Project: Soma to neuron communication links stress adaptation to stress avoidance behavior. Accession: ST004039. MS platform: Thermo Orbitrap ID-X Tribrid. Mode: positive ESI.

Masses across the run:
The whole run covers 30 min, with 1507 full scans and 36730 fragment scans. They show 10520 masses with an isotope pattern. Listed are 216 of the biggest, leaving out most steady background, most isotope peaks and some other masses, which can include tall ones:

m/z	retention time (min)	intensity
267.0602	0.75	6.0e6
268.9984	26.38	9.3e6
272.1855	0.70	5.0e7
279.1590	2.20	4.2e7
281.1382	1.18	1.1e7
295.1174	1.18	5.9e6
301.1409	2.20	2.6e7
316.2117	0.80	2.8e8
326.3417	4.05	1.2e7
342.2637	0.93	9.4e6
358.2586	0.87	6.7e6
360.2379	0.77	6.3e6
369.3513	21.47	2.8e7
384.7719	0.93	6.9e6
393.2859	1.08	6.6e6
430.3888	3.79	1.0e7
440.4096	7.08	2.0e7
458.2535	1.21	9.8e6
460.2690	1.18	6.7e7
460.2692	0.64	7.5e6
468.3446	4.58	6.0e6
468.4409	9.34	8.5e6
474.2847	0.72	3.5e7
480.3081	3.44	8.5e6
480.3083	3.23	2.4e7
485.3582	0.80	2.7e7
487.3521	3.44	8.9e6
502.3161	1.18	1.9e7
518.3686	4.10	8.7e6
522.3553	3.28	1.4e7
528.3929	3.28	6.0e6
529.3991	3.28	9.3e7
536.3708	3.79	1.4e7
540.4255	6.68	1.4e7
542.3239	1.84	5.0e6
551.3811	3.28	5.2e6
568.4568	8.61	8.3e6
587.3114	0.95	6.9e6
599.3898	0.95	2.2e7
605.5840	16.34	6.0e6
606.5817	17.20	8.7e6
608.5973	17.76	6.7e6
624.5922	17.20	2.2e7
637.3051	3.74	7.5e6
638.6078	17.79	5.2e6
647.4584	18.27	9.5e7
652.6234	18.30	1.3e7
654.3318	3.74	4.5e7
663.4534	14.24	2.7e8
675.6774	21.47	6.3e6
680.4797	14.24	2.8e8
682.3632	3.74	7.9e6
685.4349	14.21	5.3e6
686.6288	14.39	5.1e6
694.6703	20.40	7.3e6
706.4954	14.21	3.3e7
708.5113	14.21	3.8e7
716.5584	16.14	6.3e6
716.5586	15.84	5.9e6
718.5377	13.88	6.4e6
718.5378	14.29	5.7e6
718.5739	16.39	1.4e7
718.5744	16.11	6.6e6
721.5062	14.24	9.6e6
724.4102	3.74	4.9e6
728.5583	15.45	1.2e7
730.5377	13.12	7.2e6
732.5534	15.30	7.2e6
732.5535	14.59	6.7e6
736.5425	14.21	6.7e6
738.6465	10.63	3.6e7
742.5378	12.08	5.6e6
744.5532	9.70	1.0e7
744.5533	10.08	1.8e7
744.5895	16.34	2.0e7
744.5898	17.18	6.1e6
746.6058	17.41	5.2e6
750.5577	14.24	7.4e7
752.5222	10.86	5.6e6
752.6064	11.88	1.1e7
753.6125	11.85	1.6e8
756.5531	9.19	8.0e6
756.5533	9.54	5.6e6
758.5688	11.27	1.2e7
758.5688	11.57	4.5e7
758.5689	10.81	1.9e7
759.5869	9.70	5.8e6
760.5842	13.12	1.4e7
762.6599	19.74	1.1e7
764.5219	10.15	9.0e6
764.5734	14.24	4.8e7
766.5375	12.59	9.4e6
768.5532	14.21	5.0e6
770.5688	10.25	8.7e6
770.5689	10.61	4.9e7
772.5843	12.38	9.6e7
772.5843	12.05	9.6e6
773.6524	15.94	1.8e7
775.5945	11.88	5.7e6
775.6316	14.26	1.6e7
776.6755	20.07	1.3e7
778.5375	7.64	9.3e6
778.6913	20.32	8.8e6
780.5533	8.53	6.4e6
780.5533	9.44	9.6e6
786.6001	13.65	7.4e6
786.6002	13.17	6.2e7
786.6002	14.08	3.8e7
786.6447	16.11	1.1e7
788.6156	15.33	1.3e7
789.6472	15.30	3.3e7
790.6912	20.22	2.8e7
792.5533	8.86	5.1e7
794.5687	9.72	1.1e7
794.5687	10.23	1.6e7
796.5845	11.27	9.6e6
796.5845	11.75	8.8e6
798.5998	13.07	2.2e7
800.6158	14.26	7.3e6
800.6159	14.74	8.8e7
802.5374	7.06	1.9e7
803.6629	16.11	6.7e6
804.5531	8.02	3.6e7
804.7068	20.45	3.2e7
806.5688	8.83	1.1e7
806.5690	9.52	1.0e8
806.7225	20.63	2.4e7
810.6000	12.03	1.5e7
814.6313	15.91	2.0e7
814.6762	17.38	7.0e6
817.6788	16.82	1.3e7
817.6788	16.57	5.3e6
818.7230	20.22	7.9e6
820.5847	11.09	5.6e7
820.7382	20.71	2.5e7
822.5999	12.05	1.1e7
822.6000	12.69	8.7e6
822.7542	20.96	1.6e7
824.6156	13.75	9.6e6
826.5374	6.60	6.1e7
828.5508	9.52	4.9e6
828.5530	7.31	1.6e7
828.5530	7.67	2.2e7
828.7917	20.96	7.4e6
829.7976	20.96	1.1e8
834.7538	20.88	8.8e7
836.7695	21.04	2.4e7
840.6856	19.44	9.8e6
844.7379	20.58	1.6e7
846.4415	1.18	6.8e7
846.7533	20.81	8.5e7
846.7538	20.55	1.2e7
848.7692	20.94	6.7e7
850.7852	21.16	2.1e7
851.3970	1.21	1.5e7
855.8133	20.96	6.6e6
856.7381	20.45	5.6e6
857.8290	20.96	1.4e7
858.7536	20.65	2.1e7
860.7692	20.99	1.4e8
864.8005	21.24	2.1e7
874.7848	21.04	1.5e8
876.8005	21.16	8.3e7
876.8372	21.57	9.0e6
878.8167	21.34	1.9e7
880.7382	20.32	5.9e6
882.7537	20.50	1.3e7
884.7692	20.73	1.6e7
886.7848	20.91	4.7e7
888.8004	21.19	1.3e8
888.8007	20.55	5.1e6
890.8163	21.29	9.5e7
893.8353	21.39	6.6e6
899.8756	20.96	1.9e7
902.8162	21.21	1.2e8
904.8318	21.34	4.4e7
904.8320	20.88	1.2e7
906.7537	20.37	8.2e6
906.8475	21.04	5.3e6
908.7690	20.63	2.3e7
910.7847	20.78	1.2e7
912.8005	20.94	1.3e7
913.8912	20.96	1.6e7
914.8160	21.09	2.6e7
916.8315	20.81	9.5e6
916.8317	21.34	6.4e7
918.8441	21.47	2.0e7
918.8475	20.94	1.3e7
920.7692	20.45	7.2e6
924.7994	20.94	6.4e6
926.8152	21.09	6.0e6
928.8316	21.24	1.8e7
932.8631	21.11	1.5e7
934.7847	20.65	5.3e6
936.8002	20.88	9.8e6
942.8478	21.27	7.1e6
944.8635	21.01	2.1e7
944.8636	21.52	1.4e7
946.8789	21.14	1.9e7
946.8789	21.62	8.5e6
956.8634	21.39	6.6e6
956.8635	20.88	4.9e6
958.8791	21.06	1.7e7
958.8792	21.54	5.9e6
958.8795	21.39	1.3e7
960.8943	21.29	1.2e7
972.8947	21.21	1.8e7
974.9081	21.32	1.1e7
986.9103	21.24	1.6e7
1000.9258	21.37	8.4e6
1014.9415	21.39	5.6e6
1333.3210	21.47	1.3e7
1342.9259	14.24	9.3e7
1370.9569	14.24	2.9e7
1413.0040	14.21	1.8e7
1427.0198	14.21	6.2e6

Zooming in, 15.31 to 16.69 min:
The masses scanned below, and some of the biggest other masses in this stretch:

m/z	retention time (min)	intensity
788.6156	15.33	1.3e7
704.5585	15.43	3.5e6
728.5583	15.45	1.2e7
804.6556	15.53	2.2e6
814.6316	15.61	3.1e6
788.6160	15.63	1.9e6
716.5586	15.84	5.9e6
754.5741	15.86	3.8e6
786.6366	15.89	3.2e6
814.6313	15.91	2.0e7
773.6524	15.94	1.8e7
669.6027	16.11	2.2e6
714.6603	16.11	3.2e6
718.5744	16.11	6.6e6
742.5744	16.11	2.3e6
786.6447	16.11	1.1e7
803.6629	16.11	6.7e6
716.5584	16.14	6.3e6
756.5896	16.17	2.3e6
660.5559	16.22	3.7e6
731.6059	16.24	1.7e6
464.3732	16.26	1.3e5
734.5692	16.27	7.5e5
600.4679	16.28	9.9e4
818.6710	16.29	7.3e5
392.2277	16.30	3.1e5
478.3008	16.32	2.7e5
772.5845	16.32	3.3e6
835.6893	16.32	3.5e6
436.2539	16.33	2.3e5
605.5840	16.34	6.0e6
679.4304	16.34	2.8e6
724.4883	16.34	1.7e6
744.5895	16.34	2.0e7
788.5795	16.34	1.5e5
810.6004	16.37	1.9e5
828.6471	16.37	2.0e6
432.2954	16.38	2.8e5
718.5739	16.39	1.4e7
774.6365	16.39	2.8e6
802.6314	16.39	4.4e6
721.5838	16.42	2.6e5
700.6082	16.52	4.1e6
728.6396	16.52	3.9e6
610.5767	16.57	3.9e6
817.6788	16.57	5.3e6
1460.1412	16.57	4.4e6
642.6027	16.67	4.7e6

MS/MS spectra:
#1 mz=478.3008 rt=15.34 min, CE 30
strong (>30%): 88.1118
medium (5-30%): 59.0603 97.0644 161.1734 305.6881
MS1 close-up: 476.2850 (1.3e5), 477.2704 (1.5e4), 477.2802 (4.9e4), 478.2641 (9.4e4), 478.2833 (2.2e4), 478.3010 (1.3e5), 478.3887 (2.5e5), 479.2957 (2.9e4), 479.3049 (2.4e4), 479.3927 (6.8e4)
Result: Low-mass fragments fit 97.0644 C6H9O+, 88.1118 C5H14N+, 59.0603 C2H7N2+. The spectrum may be mixed.

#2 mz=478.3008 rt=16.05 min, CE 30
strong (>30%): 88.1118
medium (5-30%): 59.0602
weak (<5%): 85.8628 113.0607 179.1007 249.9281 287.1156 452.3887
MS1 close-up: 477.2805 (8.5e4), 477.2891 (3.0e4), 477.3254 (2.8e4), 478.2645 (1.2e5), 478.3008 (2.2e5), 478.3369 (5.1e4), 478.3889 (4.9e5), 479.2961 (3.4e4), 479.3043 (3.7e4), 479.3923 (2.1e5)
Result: Low-mass fragments fit 88.1118 C5H14N+, 59.0602 C2H7N2+. The spectrum may be mixed.

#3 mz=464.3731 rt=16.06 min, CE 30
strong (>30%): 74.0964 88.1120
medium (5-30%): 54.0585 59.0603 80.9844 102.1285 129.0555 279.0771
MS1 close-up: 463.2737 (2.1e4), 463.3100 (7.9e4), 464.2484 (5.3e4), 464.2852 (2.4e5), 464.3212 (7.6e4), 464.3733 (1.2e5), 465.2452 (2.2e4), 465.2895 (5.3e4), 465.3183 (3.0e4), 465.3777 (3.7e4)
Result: Ion formula probably C28H50NO4+. This scan alone may not settle the call. (p = 0.90) The spectrum may be mixed.
Assigned peaks: 102.1285 = C6H16N+; 88.1120 = C5H14N+; 74.0964 = C4H12N+

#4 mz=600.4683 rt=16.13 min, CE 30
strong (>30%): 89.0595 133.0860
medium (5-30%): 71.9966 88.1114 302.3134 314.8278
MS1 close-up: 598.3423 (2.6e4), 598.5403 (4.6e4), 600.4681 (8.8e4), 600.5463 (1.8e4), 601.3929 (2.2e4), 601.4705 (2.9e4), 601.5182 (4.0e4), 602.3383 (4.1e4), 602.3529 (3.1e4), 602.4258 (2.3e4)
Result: Composition C30H66NO10+; not identified further. (p = 0.90). Likely class: Organooxygen compounds.
Assigned peaks: 133.0860 = C6H13O3+; 89.0595 = C4H9O2+

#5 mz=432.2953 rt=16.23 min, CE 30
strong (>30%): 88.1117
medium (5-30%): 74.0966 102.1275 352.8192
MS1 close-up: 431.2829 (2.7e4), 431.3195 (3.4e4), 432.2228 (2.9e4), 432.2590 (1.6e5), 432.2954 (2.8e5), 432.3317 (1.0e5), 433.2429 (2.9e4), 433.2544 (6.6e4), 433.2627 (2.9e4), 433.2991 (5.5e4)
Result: Ion formula probably C22H42NO7+. (p = 0.54) The spectrum may be mixed.
Assigned peaks: 102.1275 = C6H16N+; 88.1117 = C5H14N+; 74.0966 = C4H12N+

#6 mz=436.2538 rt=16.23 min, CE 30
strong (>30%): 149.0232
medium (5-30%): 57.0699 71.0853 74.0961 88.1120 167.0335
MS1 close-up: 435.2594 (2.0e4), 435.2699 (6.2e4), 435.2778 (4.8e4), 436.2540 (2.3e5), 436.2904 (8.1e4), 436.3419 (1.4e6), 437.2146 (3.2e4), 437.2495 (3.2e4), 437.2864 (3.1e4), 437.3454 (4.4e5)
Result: Low-mass fragments fit 88.1120 C5H14N+, 74.0961 C4H12N+, 71.0853 C5H11+, 57.0699 C4H9+. The spectrum may be mixed.

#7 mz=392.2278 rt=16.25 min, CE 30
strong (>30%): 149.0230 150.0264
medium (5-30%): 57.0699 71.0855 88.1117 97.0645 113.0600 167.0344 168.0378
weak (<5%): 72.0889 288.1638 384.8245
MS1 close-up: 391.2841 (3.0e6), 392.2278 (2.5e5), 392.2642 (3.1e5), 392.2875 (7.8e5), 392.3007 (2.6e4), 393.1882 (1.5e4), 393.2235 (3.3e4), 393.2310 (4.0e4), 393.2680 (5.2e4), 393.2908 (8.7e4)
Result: Ion formula probably C18H34NO8+. This spectrum alone may not be enough to confirm it. (p = 0.73) The spectrum may be mixed.
Assigned peaks: 167.0344 = C8H7O4+; 149.0230 = C8H5O3+; 113.0600 = C6H9O2+; 97.0645 = C6H9O+; 71.0855 = C5H11+; 57.0699 = C4H9+

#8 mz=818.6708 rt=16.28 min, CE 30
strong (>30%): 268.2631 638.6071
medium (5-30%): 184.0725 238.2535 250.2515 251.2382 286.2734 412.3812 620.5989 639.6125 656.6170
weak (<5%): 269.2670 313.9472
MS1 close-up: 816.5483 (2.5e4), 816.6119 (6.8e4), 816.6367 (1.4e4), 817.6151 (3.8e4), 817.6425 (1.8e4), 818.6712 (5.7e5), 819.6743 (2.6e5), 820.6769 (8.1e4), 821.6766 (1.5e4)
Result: [M+H]+ of HexCer 40:0;O4, C46H91NO10. (p = 0.99).
Assigned peaks: 656.6170 = C40H82NO5+; 638.6071 = C40H80NO4+; 286.2734 = C17H36NO2+; 268.2631 = C17H34NO+; 250.2515 = C17H32N+; 238.2535 = C16H32N+

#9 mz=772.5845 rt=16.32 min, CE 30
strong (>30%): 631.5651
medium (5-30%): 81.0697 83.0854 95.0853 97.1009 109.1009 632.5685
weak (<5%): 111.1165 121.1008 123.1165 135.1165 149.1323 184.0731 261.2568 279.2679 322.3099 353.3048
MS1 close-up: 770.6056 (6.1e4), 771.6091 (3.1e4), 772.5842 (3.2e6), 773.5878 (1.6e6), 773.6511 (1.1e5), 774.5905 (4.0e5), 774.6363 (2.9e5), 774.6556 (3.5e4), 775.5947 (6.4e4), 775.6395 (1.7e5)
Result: Level 3: PE 38:2 | C43H82NO8P | [M+H]+. Only the total of carbons and double bonds is known.
Assigned peaks: 631.5651 = C41H75O4+; 353.3048 = C22H41O3+; 322.3099 = C21H40NO+; 279.2679 = C19H35O+; 135.1165 = C10H15+; 123.1165 = C9H15+; 109.1009 = C8H13+; 97.1009 = C7H13+; 95.0853 = C7H11+; 83.0854 = C6H11+; 81.0697 = C6H9+

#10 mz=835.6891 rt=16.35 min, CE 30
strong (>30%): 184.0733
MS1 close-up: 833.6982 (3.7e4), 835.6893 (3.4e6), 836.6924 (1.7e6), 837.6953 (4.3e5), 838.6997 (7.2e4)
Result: Composition C46H96N2O8P+; not identified further. (p = 0.99). Likely class: Glycerophospholipids.
Assigned peaks: 184.0733 = C5H15NO4P+

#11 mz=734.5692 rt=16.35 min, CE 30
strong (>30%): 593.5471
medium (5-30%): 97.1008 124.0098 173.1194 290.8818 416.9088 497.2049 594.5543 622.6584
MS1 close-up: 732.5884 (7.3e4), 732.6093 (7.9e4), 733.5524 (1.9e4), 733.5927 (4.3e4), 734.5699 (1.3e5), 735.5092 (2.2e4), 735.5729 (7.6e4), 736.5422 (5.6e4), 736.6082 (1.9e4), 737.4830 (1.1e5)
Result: Level 3: PE 35:0 | C40H80NO8P | [M+H]+.
Assigned peaks: 173.1194 = C12H15N+•; 97.1008 = C7H13+

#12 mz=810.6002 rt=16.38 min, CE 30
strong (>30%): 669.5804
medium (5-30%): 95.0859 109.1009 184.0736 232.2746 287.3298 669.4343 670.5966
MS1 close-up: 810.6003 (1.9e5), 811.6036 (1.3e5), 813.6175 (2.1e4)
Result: Composition C46H85NO8P+; not identified further. (p = 0.99). Likely class: Glycerophospholipids.
Assigned peaks: 669.5804 = C44H77O4+; 669.4343 = C36H64NO8P+•; 184.0736 = C5H15NO4P+; 109.1009 = C8H13+; 95.0859 = C7H11+

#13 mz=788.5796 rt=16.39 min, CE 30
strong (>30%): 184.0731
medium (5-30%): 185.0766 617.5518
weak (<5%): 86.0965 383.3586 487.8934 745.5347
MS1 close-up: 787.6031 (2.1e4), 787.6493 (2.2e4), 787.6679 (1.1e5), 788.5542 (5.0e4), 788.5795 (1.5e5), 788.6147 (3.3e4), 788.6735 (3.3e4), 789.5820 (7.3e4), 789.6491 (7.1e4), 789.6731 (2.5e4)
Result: Ion formula probably C43H83NO9P+.
Assigned peaks: 184.0731 = C5H15NO4P+; 86.0965 = C5H12N+

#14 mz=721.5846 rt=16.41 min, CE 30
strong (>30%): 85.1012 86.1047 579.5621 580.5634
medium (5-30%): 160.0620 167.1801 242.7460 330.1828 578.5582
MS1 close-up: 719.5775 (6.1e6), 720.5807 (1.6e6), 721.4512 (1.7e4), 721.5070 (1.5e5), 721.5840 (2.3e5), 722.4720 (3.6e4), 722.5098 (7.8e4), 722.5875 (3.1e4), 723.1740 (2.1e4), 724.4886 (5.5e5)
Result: Composition C39H82N2O7P+; not identified further. Another ion of the same compound would help confirm this.

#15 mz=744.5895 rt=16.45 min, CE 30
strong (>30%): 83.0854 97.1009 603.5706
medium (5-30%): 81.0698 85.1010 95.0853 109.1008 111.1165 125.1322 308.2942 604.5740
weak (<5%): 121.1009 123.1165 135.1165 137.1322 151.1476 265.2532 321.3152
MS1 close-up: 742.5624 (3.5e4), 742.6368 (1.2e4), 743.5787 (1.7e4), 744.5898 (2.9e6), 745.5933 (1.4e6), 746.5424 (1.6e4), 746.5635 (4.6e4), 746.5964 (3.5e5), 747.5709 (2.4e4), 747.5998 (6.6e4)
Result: Composition C42H83NO7P+; not identified further. (p = 1.00). Likely class: Glycerophospholipids.
Assigned peaks: 603.5706 = C40H75O3+; 308.2942 = C20H38NO+; 125.1322 = C9H17+; 123.1165 = C9H15+; 111.1165 = C8H15+; 109.1008 = C8H13+; 97.1009 = C7H13+; 95.0853 = C7H11+; 85.1010 = C6H13+; 83.0854 = C6H11+; 81.0698 = C6H9+

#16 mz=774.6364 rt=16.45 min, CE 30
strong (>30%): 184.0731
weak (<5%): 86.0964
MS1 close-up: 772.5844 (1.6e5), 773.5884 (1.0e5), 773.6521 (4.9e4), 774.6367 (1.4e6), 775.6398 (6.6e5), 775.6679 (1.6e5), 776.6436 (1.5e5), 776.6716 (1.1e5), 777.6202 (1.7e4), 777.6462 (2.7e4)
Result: [M+H]+ of PC O-36:1, C44H88NO7P. (p = 0.99).
Assigned peaks: 184.0731 = C5H15NO4P+

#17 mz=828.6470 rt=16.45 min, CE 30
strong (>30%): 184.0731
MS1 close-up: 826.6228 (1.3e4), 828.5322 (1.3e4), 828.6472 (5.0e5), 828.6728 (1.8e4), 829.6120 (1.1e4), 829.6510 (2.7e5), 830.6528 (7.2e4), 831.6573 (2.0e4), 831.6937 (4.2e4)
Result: Ion formula probably C47H91NO8P+.
Assigned peaks: 184.0731 = C5H15NO4P+

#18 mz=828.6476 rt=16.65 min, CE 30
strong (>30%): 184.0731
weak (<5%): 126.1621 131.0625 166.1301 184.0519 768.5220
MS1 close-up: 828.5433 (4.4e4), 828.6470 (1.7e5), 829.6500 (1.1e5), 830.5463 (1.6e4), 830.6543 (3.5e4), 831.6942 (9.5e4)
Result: Ion formula probably C47H91NO8P+. (p = 0.78). Likely class: Glycerophospholipids.
Assigned peaks: 184.0731 = C5H15NO4P+

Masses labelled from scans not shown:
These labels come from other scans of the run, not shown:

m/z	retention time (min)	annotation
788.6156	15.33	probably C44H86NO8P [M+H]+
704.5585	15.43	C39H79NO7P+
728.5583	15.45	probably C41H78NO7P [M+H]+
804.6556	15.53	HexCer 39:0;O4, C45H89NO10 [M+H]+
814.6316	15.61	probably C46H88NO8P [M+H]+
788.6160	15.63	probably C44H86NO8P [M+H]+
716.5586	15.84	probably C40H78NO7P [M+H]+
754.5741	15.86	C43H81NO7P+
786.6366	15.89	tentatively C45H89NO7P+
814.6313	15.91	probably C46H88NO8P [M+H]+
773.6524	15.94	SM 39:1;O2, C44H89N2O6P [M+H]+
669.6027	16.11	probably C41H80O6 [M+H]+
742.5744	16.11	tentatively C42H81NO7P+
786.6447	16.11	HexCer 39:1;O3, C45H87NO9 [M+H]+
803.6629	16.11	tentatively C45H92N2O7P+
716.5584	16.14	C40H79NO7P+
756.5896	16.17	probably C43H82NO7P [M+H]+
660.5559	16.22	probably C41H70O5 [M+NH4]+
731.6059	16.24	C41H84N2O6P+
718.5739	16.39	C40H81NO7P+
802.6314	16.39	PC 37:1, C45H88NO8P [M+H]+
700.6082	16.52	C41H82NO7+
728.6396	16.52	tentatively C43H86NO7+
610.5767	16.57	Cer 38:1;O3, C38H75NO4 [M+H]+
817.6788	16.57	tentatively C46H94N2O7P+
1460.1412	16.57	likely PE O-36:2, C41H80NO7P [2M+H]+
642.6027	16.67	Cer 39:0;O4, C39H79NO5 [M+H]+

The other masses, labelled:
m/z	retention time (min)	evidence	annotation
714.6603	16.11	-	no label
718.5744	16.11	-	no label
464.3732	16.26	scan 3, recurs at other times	tentatively C28H50NO4+ (the spectrum may be mixed) (perhaps background, or a peak's tail)
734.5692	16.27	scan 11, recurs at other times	PE 35:0, C40H80NO8P [M+H]+ (perhaps background, or a peak's tail)
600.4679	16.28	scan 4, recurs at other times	C30H66NO10+ (perhaps background, or a peak's tail)
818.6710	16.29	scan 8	HexCer 40:0;O4, C46H91NO10 [M+H]+
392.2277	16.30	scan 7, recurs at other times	tentatively C18H34NO8+ (the spectrum may be mixed) (perhaps background, or a peak's tail)
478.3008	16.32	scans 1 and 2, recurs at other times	no label (perhaps background, or a peak's tail)
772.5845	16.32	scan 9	PE 38:2, C43H82NO8P [M+H]+
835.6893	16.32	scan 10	C46H96N2O8P+
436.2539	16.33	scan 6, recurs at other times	no label (perhaps background, or a peak's tail)
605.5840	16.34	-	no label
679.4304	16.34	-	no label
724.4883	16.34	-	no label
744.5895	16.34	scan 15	C42H83NO7P+
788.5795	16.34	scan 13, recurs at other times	tentatively C43H83NO9P+ (perhaps background, or a peak's tail)
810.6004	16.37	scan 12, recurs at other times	C46H85NO8P+ (perhaps background, or a peak's tail)
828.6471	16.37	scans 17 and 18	tentatively C47H91NO8P+
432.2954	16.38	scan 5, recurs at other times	tentatively C22H42NO7+ (the spectrum may be mixed) (perhaps background, or a peak's tail)
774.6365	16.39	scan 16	PC O-36:1, C44H88NO7P [M+H]+
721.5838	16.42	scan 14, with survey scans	probably an isotope peak of 718.5739, and not the ion that its scan alone suggests